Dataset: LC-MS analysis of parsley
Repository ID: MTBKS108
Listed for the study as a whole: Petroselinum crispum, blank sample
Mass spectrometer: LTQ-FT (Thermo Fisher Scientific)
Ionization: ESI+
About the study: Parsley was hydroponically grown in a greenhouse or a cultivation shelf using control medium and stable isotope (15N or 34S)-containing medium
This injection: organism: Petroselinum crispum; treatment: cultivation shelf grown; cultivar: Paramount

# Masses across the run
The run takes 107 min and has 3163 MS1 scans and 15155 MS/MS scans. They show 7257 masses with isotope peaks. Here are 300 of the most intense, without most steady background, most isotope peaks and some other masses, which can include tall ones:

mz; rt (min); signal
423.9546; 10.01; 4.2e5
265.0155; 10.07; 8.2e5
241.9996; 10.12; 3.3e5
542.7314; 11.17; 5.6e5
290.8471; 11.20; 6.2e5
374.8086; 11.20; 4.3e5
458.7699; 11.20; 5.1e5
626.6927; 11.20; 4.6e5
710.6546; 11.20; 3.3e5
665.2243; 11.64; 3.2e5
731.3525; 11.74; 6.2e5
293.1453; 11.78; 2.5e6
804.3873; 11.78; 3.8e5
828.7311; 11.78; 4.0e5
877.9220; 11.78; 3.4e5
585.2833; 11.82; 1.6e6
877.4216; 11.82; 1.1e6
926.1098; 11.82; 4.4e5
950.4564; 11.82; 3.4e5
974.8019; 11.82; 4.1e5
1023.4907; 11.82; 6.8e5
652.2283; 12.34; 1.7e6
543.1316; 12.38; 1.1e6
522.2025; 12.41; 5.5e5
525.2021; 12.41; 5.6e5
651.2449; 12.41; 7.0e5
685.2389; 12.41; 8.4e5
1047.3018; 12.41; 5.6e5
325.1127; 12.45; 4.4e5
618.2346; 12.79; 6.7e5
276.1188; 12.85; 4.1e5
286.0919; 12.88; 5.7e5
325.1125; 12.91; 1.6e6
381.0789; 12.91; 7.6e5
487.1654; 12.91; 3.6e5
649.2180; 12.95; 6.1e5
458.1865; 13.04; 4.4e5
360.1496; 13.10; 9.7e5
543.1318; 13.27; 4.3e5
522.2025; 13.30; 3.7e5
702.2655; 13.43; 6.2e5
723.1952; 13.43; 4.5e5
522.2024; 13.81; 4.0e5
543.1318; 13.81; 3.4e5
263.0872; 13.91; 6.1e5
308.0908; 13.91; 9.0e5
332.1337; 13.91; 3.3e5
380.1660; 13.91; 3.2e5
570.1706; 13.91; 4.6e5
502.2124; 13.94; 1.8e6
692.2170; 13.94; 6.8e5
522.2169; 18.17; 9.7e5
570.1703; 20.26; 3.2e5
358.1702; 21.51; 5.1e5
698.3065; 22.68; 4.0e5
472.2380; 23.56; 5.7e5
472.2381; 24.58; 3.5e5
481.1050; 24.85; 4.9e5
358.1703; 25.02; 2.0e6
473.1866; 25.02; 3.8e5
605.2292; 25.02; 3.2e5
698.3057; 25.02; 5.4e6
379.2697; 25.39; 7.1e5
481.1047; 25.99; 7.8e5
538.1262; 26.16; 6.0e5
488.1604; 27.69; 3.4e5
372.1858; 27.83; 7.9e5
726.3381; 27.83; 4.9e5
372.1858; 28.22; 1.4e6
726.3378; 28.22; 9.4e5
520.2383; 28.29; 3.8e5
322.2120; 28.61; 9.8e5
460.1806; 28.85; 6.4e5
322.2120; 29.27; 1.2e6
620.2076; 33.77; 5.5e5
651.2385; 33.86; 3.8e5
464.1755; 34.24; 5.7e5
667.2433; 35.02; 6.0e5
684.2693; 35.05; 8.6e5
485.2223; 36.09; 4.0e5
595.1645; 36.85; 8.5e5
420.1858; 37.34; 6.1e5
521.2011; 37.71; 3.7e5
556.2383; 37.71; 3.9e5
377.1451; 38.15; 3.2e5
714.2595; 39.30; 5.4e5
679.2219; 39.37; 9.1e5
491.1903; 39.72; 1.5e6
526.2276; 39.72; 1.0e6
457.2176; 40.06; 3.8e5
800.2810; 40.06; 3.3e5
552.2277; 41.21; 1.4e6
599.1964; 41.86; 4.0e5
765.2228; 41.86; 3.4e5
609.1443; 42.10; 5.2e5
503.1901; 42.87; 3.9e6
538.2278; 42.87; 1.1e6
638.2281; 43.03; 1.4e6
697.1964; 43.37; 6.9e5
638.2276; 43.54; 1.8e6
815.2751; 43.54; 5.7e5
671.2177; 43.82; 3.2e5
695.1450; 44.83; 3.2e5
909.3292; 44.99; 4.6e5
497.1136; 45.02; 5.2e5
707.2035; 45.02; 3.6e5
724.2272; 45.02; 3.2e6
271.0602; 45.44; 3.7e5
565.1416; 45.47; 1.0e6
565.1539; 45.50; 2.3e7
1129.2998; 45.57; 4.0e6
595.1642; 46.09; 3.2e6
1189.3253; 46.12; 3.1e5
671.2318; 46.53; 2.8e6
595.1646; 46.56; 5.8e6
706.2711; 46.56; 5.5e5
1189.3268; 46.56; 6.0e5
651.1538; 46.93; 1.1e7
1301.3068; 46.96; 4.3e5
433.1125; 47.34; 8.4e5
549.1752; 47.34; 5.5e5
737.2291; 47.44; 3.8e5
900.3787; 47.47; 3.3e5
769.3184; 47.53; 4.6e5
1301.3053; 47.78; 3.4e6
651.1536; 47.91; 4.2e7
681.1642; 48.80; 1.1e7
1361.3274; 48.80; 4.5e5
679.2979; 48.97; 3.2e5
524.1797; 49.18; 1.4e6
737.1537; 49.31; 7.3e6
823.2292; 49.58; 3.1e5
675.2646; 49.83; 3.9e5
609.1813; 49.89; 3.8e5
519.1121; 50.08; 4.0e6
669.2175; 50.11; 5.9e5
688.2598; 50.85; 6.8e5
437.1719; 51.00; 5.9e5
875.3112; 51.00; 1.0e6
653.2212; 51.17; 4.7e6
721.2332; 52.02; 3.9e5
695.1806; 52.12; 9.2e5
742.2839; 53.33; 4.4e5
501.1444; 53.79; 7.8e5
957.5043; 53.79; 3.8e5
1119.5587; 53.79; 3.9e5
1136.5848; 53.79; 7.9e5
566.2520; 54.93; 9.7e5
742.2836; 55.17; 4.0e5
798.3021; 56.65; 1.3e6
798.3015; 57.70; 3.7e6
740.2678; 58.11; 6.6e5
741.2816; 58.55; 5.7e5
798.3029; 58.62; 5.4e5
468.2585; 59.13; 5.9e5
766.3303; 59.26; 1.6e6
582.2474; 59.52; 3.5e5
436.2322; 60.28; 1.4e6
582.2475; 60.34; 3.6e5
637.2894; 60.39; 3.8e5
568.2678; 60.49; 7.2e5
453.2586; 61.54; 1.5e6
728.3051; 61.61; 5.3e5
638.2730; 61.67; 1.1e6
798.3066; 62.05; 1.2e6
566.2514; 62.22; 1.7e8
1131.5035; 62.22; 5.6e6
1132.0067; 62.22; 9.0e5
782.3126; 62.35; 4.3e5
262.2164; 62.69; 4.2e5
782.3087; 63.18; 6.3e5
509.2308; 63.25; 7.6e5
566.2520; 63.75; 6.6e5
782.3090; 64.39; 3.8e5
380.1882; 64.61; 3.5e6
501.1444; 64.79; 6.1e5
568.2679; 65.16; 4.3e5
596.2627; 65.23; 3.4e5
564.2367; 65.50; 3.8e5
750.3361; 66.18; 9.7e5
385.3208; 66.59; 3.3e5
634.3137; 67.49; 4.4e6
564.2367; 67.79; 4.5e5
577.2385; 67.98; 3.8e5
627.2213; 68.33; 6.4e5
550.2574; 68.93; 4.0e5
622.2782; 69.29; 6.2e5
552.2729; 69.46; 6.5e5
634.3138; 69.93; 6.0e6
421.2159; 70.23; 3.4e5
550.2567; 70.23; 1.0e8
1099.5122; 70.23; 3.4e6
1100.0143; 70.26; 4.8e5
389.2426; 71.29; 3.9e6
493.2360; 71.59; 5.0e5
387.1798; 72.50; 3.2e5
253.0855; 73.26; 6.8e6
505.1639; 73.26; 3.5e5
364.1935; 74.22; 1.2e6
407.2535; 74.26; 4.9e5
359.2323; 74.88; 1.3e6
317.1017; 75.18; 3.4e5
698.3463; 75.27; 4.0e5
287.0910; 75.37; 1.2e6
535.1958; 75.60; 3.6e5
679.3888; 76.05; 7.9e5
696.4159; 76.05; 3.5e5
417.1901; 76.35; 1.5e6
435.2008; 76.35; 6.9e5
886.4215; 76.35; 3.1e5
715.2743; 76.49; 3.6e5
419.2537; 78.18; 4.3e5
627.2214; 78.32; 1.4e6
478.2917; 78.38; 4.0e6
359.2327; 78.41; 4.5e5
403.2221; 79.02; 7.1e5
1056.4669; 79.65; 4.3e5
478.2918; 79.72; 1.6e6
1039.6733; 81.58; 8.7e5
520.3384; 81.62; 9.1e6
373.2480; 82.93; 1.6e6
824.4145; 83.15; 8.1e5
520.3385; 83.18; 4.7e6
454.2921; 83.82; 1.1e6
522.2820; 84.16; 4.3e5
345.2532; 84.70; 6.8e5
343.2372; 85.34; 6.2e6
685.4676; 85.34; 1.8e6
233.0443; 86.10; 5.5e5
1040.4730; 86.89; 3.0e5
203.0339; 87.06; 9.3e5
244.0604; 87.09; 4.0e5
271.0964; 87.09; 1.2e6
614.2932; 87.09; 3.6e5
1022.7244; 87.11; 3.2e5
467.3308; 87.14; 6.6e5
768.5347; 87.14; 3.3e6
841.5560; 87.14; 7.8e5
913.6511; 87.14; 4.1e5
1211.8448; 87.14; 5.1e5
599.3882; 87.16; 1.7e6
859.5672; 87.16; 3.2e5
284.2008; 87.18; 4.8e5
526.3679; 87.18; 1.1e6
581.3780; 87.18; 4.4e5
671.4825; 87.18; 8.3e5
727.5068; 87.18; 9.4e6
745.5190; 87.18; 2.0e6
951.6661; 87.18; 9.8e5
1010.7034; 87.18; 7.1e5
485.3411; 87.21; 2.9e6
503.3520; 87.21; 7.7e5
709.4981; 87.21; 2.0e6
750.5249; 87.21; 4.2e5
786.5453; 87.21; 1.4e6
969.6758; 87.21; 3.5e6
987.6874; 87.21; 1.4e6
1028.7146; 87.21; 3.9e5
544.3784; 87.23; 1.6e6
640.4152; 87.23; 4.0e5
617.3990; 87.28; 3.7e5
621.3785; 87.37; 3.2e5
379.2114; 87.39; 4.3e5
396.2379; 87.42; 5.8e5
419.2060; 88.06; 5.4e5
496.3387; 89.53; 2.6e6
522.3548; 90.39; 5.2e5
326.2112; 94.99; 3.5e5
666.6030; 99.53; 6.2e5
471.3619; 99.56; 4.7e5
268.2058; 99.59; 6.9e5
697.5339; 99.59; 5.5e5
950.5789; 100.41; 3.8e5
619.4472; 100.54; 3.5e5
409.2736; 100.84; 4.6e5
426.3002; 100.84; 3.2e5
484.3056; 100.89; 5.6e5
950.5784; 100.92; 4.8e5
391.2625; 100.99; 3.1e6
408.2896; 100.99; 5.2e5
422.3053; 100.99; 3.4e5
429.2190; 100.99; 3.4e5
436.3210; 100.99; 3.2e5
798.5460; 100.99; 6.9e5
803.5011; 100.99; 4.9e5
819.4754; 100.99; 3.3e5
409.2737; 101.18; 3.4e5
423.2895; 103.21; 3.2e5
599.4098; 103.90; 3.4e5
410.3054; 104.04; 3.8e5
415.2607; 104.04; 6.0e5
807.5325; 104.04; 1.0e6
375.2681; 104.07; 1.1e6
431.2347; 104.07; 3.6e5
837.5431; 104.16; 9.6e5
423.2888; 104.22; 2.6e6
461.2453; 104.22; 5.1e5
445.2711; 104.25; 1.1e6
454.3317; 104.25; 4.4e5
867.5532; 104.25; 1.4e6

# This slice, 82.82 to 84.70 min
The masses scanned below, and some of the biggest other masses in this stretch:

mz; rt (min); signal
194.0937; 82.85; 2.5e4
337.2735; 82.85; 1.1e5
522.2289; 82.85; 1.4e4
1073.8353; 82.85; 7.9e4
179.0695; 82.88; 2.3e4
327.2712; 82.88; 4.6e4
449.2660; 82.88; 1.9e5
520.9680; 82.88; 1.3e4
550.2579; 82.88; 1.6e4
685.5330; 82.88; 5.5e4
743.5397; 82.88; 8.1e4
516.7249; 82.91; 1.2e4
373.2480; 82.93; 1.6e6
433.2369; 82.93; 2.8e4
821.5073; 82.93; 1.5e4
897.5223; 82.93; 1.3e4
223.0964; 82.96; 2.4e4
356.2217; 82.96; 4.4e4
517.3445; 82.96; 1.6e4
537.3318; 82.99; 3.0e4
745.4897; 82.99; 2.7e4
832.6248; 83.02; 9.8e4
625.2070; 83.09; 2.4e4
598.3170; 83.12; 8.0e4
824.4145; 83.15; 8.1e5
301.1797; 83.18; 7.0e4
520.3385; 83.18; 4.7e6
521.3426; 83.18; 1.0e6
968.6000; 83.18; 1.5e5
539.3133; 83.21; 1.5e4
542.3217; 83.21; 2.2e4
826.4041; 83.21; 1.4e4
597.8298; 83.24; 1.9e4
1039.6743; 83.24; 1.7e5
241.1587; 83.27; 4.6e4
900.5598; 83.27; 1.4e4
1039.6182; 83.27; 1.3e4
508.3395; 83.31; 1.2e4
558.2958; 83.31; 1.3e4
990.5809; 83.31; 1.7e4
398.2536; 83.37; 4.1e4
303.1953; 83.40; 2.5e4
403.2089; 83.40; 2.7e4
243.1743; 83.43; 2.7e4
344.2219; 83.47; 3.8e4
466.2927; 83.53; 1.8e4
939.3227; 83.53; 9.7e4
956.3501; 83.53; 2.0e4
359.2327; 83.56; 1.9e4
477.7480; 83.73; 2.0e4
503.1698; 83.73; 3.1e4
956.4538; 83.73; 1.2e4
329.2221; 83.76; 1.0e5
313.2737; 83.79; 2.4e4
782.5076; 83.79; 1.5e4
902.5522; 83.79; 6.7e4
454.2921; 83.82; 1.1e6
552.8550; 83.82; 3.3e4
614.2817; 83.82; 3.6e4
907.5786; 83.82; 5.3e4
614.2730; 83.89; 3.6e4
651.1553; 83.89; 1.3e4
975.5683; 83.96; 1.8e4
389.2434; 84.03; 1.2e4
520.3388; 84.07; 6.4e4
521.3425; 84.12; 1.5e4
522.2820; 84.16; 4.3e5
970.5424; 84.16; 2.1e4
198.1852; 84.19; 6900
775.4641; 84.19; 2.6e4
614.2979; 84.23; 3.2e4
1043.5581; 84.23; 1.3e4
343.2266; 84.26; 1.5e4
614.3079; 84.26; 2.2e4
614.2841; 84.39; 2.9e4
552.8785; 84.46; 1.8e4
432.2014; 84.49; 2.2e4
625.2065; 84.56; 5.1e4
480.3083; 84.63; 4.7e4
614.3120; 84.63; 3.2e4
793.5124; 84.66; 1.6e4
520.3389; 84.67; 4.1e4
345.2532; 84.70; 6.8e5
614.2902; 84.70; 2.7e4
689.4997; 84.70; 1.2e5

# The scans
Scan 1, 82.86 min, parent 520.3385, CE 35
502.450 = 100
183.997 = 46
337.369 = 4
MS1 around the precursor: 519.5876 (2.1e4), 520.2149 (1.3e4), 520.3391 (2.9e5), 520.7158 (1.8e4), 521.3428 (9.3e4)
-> Ion formula probably C26H51NO7P+. A better scan would help confirm this. Much of the strong signal is not assigned to this ion.

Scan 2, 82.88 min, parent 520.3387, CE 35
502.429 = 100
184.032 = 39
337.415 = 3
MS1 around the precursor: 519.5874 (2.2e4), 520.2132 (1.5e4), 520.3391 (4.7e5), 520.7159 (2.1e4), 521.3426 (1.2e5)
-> Ion formula probably C26H51NO7P+. A better scan would help confirm this. Much of the strong signal is not assigned to this ion.

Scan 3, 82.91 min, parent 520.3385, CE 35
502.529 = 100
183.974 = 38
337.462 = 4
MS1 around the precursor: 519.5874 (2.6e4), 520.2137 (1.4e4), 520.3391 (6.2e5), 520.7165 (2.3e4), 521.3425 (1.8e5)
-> Ion formula probably C26H51NO7P+. A better scan would help confirm this. Much of the strong signal is not assigned to this ion.

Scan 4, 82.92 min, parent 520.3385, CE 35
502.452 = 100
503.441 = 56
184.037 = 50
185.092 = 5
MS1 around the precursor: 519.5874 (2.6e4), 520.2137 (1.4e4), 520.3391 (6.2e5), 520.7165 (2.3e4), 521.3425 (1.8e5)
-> Ion formula probably C26H51NO7P+. A better scan would help confirm this. Much of the strong signal is not assigned to this ion.

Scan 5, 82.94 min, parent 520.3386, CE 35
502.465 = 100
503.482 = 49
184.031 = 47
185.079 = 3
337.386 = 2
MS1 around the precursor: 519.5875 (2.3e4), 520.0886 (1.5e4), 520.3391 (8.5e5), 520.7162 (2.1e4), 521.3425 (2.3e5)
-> Ion formula probably C26H51NO7P+. A better scan would help confirm this. Much of the strong signal is not assigned to this ion.

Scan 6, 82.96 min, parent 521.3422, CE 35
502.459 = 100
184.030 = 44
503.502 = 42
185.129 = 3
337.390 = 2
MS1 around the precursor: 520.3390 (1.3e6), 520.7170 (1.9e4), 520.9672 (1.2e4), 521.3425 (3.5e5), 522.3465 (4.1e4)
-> Ion formula probably C26H51NO7P+. The selected precursor is its M+1 isotope peak.

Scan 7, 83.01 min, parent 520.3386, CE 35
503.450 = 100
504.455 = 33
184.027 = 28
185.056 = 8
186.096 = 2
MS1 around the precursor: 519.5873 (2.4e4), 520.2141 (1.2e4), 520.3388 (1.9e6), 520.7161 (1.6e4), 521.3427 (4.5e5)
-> Ion formula probably C26H51NO7P+. A better scan would help confirm this. Much of the strong signal is not assigned to this ion.

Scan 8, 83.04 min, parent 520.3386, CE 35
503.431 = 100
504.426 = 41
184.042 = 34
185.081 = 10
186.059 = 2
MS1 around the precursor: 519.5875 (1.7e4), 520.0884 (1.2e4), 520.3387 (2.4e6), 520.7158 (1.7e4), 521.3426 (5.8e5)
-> Ion formula probably C26H51NO7P+. A better scan would help confirm this. Much of the strong signal is not assigned to this ion.

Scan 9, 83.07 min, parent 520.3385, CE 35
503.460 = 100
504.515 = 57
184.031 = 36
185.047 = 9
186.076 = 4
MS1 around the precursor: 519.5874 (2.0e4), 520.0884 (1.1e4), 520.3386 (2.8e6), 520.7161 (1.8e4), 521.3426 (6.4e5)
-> Ion formula probably C26H51NO7P+. A better scan would help confirm this. Much of the strong signal is not assigned to this ion.

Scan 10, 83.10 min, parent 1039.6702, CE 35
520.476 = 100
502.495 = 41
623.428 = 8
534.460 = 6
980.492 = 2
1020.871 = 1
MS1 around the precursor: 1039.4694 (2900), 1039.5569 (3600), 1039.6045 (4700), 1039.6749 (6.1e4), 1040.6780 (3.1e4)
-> Ion formula probably C52H101N2O14P2+. Another ion of the same compound would help confirm this. Much of the strong signal is not assigned to this ion.

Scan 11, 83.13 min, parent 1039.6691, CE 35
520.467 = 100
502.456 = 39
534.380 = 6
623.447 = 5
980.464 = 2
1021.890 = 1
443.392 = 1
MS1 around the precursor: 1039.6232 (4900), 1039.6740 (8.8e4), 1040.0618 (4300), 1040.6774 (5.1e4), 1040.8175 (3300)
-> Ion formula probably C52H101N2O14P2+. Another ion of the same compound would help confirm this. Much of the strong signal is not assigned to this ion.

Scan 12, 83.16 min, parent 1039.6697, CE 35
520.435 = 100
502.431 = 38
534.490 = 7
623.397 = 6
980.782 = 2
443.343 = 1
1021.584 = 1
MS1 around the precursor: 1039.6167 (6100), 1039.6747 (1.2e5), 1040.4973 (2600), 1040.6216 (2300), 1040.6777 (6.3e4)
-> Ion formula probably C52H101N2O14P2+. Another ion of the same compound would help confirm this. Much of the strong signal is not assigned to this ion.

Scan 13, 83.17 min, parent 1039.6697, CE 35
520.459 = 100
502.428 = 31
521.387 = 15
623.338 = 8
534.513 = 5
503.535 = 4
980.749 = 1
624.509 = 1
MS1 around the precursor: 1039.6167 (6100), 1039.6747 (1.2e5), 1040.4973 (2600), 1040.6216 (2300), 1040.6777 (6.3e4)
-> Ion formula probably C52H101N2O14P2+. Another ion of the same compound would help confirm this. Much of the strong signal is not assigned to this ion.

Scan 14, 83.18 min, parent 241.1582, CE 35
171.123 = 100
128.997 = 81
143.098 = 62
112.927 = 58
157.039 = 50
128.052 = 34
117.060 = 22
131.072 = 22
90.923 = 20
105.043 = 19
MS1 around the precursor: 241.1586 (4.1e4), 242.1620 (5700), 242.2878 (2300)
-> No annotation.

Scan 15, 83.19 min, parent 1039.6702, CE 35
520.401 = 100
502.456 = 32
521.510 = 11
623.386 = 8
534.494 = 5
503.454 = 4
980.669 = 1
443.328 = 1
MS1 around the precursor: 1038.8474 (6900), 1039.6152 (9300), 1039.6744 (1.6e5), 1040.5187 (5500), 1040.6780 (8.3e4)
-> Ion formula probably C52H101N2O14P2+. Another ion of the same compound would help confirm this. Much of the strong signal is not assigned to this ion.

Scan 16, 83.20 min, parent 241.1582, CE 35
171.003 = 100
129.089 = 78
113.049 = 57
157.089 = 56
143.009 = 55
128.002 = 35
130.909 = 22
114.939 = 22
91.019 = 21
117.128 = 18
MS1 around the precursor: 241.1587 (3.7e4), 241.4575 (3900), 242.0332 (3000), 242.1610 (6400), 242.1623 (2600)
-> Fragments with one fitting formula: 117.128 C7H17O+.

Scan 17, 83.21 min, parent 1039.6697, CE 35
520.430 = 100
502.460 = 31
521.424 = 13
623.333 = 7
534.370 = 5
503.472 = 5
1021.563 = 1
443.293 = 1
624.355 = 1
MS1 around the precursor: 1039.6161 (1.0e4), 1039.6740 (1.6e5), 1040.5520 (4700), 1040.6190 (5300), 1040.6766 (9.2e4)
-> Ion formula probably C52H101N2O14P2+. Another ion of the same compound would help confirm this. Much of the strong signal is not assigned to this ion.

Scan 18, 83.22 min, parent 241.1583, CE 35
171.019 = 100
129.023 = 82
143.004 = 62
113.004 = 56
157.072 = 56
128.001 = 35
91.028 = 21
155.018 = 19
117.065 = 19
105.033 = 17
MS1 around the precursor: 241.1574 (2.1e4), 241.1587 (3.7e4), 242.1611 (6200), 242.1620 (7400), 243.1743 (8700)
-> Not annotated.

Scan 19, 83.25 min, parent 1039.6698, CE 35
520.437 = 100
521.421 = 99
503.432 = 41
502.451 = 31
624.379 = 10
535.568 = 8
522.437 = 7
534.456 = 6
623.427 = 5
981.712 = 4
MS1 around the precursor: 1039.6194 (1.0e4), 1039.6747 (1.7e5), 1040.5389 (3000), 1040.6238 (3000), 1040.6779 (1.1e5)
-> Ion formula probably C52H101N2O14P2+. Another ion of the same compound would help confirm this. Much of the strong signal is not assigned to this ion.

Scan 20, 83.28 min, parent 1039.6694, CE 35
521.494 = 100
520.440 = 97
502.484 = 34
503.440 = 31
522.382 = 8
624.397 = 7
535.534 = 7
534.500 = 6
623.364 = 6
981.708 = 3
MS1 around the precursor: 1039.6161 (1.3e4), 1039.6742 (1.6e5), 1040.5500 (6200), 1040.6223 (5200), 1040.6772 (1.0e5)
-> Ion formula probably C52H101N2O14P2+. Another ion of the same compound would help confirm this. Much of the strong signal is not assigned to this ion.

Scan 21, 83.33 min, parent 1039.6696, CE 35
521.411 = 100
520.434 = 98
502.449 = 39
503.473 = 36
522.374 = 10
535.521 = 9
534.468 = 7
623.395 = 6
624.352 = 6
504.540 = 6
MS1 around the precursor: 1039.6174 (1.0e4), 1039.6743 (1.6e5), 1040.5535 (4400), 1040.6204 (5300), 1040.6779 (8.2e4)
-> Ion formula probably C52H101N2O14P2+. Another ion of the same compound would help confirm this. Much of the strong signal is not assigned to this ion.

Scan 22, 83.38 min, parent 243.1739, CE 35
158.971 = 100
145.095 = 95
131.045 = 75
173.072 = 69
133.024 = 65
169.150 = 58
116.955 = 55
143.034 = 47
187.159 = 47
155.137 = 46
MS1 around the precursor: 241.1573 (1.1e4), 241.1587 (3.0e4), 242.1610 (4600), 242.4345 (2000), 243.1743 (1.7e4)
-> Unassigned.

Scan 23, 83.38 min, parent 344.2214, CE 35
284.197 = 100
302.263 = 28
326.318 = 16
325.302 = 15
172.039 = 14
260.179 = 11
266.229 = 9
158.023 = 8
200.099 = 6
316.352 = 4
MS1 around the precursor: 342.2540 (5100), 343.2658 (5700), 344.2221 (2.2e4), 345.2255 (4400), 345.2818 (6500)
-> Ion formula probably C21H30NO3+. Much of the strong signal is not assigned to this ion.

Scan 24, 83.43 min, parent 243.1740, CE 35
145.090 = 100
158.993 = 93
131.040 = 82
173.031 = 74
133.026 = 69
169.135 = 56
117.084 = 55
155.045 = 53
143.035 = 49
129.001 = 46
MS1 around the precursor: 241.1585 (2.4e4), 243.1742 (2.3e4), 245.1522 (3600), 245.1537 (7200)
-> Not annotated.

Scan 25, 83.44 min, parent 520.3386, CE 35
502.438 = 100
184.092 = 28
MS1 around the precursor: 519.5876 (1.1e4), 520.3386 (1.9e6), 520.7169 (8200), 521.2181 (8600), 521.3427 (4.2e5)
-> Ion formula probably C26H51NO7P+. A better scan would help confirm this. Much of the strong signal is not assigned to this ion.

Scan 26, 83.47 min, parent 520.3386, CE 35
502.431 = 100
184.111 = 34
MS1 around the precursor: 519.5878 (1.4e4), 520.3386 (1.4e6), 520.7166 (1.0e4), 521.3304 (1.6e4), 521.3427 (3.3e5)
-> Ion formula probably C26H51NO7P+. A better scan would help confirm this. Much of the strong signal is not assigned to this ion.

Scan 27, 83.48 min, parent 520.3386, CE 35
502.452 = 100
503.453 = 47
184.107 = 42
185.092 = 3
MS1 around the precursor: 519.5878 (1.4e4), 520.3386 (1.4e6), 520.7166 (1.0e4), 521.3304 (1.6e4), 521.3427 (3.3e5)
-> Ion formula probably C26H51NO7P+. A better scan would help confirm this. Much of the strong signal is not assigned to this ion.

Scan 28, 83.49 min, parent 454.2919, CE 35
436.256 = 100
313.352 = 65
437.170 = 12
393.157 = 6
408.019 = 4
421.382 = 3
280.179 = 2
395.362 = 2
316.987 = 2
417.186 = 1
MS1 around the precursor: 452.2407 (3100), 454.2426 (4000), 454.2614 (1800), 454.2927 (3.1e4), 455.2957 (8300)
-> Ion formula probably C21H45NO7P+. A better scan would help confirm this.

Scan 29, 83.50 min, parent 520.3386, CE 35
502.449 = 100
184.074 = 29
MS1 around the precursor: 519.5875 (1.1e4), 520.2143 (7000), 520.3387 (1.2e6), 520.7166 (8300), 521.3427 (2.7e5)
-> Ion formula probably C26H51NO7P+. A better scan would help confirm this. Much of the strong signal is not assigned to this ion.

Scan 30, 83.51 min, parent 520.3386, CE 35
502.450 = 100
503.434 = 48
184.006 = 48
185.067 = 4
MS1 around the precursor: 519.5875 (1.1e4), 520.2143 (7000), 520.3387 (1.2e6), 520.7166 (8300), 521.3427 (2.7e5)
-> Ion formula probably C26H51NO7P+. A better scan would help confirm this. Much of the strong signal is not assigned to this ion.

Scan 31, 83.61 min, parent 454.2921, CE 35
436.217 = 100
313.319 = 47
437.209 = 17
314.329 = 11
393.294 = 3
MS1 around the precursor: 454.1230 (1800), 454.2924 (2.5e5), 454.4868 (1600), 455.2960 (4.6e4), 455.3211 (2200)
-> Ion formula probably C21H45NO7P+. A better scan would help confirm this. Much of the strong signal is not assigned to this ion.

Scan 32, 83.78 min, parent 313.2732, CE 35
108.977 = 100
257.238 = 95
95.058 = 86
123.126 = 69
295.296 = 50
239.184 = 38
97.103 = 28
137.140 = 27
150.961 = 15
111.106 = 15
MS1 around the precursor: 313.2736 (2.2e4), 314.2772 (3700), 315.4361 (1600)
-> Ion formula probably C19H37O3+. A better scan would help confirm this. Much of the strong signal is not assigned to this ion.

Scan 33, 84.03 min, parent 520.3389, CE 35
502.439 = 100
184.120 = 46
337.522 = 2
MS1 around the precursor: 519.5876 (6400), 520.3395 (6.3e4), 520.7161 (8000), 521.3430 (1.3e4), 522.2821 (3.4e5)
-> Ion formula probably C26H51NO7P+. A better scan would help confirm this. Much of the strong signal is not assigned to this ion.

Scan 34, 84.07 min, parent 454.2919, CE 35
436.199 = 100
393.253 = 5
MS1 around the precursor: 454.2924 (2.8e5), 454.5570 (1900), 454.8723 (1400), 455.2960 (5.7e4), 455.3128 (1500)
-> Ion formula probably C21H45NO7P+. Much of the strong signal is not assigned to this ion.

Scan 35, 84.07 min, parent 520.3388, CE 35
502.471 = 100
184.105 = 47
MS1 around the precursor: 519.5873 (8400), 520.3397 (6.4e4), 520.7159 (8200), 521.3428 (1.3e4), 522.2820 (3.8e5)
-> Ion formula probably C26H51NO7P+. A better scan would help confirm this. Much of the strong signal is not assigned to this ion.

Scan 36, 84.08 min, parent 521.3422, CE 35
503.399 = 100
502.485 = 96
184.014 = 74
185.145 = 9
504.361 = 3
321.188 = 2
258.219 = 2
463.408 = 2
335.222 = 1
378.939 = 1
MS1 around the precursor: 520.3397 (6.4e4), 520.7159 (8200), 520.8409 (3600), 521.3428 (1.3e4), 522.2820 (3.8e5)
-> Ion formula probably C26H51NO7P+. The selected precursor is its M+1 isotope peak. The spectrum may be mixed.

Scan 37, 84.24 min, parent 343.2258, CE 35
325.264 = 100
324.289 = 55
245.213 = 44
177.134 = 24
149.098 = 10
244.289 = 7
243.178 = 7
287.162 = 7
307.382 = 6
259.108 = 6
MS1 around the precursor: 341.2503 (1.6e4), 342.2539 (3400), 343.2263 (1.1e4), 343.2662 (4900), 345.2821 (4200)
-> Ion formula probably C22H31O3+. A better scan would help confirm this. Much of the strong signal is not assigned to this ion.

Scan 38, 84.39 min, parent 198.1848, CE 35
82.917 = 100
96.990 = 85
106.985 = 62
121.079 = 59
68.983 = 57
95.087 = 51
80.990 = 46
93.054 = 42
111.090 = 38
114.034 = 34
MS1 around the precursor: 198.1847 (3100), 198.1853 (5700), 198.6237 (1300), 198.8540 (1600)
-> Ion formula probably C12H24NO+. Much of the strong signal is not assigned to this ion. The spectrum may be mixed.

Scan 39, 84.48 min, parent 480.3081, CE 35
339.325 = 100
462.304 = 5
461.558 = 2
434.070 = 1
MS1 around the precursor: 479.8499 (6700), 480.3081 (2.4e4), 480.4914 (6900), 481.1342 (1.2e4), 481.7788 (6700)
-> Ion formula probably C23H47NO7P+. A better scan would help confirm this. (p = 0.70) The spectrum may be mixed.
Peak formulas, by exact mass:
- m/z 339.325 C22H43O2+

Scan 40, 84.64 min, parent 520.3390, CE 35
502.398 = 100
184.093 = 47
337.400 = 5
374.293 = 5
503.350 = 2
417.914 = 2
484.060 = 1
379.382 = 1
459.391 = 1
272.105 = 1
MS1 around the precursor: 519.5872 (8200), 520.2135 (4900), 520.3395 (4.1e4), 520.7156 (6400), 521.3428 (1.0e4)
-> Ion formula probably C26H51NO7P+. A better scan would help confirm this. Much of the strong signal is not assigned to this ion. The spectrum may be mixed.

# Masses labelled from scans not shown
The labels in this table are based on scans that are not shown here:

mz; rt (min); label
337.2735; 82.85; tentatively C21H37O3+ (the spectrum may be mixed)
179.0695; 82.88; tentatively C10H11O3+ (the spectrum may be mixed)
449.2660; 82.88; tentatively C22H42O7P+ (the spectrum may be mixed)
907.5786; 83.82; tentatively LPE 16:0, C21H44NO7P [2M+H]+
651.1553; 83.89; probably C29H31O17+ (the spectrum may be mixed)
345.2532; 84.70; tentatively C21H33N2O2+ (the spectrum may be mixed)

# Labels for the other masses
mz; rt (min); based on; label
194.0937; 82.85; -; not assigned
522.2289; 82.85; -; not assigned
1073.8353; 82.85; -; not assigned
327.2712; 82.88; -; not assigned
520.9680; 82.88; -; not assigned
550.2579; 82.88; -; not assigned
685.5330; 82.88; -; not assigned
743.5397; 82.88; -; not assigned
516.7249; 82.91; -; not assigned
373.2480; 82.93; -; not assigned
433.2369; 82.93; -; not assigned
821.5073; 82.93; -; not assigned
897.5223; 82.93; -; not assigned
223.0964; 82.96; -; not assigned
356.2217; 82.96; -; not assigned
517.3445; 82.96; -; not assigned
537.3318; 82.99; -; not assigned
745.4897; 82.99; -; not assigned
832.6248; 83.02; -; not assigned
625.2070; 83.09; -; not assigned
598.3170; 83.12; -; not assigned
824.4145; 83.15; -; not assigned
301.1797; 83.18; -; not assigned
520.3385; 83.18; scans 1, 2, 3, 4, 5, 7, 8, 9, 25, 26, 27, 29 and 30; tentatively C26H51NO7P+ (the spectrum may be mixed)
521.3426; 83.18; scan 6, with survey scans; probably an isotope peak of 520.3385
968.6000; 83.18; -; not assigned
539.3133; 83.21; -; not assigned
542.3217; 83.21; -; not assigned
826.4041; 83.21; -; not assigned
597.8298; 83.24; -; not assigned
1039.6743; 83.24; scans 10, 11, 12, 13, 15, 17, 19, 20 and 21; tentatively C52H101N2O14P2+ (the spectrum may be mixed)
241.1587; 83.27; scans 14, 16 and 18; not assigned
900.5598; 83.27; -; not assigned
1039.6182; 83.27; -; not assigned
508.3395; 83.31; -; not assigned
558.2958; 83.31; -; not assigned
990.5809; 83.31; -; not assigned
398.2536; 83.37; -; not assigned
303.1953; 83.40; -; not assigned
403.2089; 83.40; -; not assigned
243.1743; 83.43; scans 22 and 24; not assigned
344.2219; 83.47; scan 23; tentatively C21H30NO3+ (the spectrum may be mixed)
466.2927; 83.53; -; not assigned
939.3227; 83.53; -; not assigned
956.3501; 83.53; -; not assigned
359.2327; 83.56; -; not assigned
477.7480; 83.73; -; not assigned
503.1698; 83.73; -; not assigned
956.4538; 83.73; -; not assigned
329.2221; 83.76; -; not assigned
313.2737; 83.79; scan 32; tentatively C19H37O3+ (the spectrum may be mixed)
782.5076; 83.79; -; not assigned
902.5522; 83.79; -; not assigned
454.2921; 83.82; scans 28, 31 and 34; tentatively C21H45NO7P+
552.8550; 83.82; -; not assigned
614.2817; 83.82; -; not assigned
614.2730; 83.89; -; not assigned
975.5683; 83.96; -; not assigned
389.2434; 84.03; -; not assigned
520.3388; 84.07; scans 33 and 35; tentatively C26H51NO7P+ (the spectrum may be mixed)
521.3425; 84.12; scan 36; perhaps an isotope peak of C26H51NO7P+
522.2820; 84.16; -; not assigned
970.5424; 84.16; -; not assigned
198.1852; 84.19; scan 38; tentatively C12H24NO+ (the spectrum may be mixed)
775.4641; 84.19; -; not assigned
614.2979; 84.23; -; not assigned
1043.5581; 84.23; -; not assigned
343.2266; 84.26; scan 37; tentatively C22H31O3+ (the spectrum may be mixed)
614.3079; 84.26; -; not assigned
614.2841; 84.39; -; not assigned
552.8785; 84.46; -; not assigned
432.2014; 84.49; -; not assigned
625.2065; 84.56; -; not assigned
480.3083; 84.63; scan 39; tentatively C23H47NO7P+ (the spectrum may be mixed)
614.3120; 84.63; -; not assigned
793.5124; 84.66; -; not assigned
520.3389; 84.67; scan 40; tentatively C26H51NO7P+ (the spectrum may be mixed)
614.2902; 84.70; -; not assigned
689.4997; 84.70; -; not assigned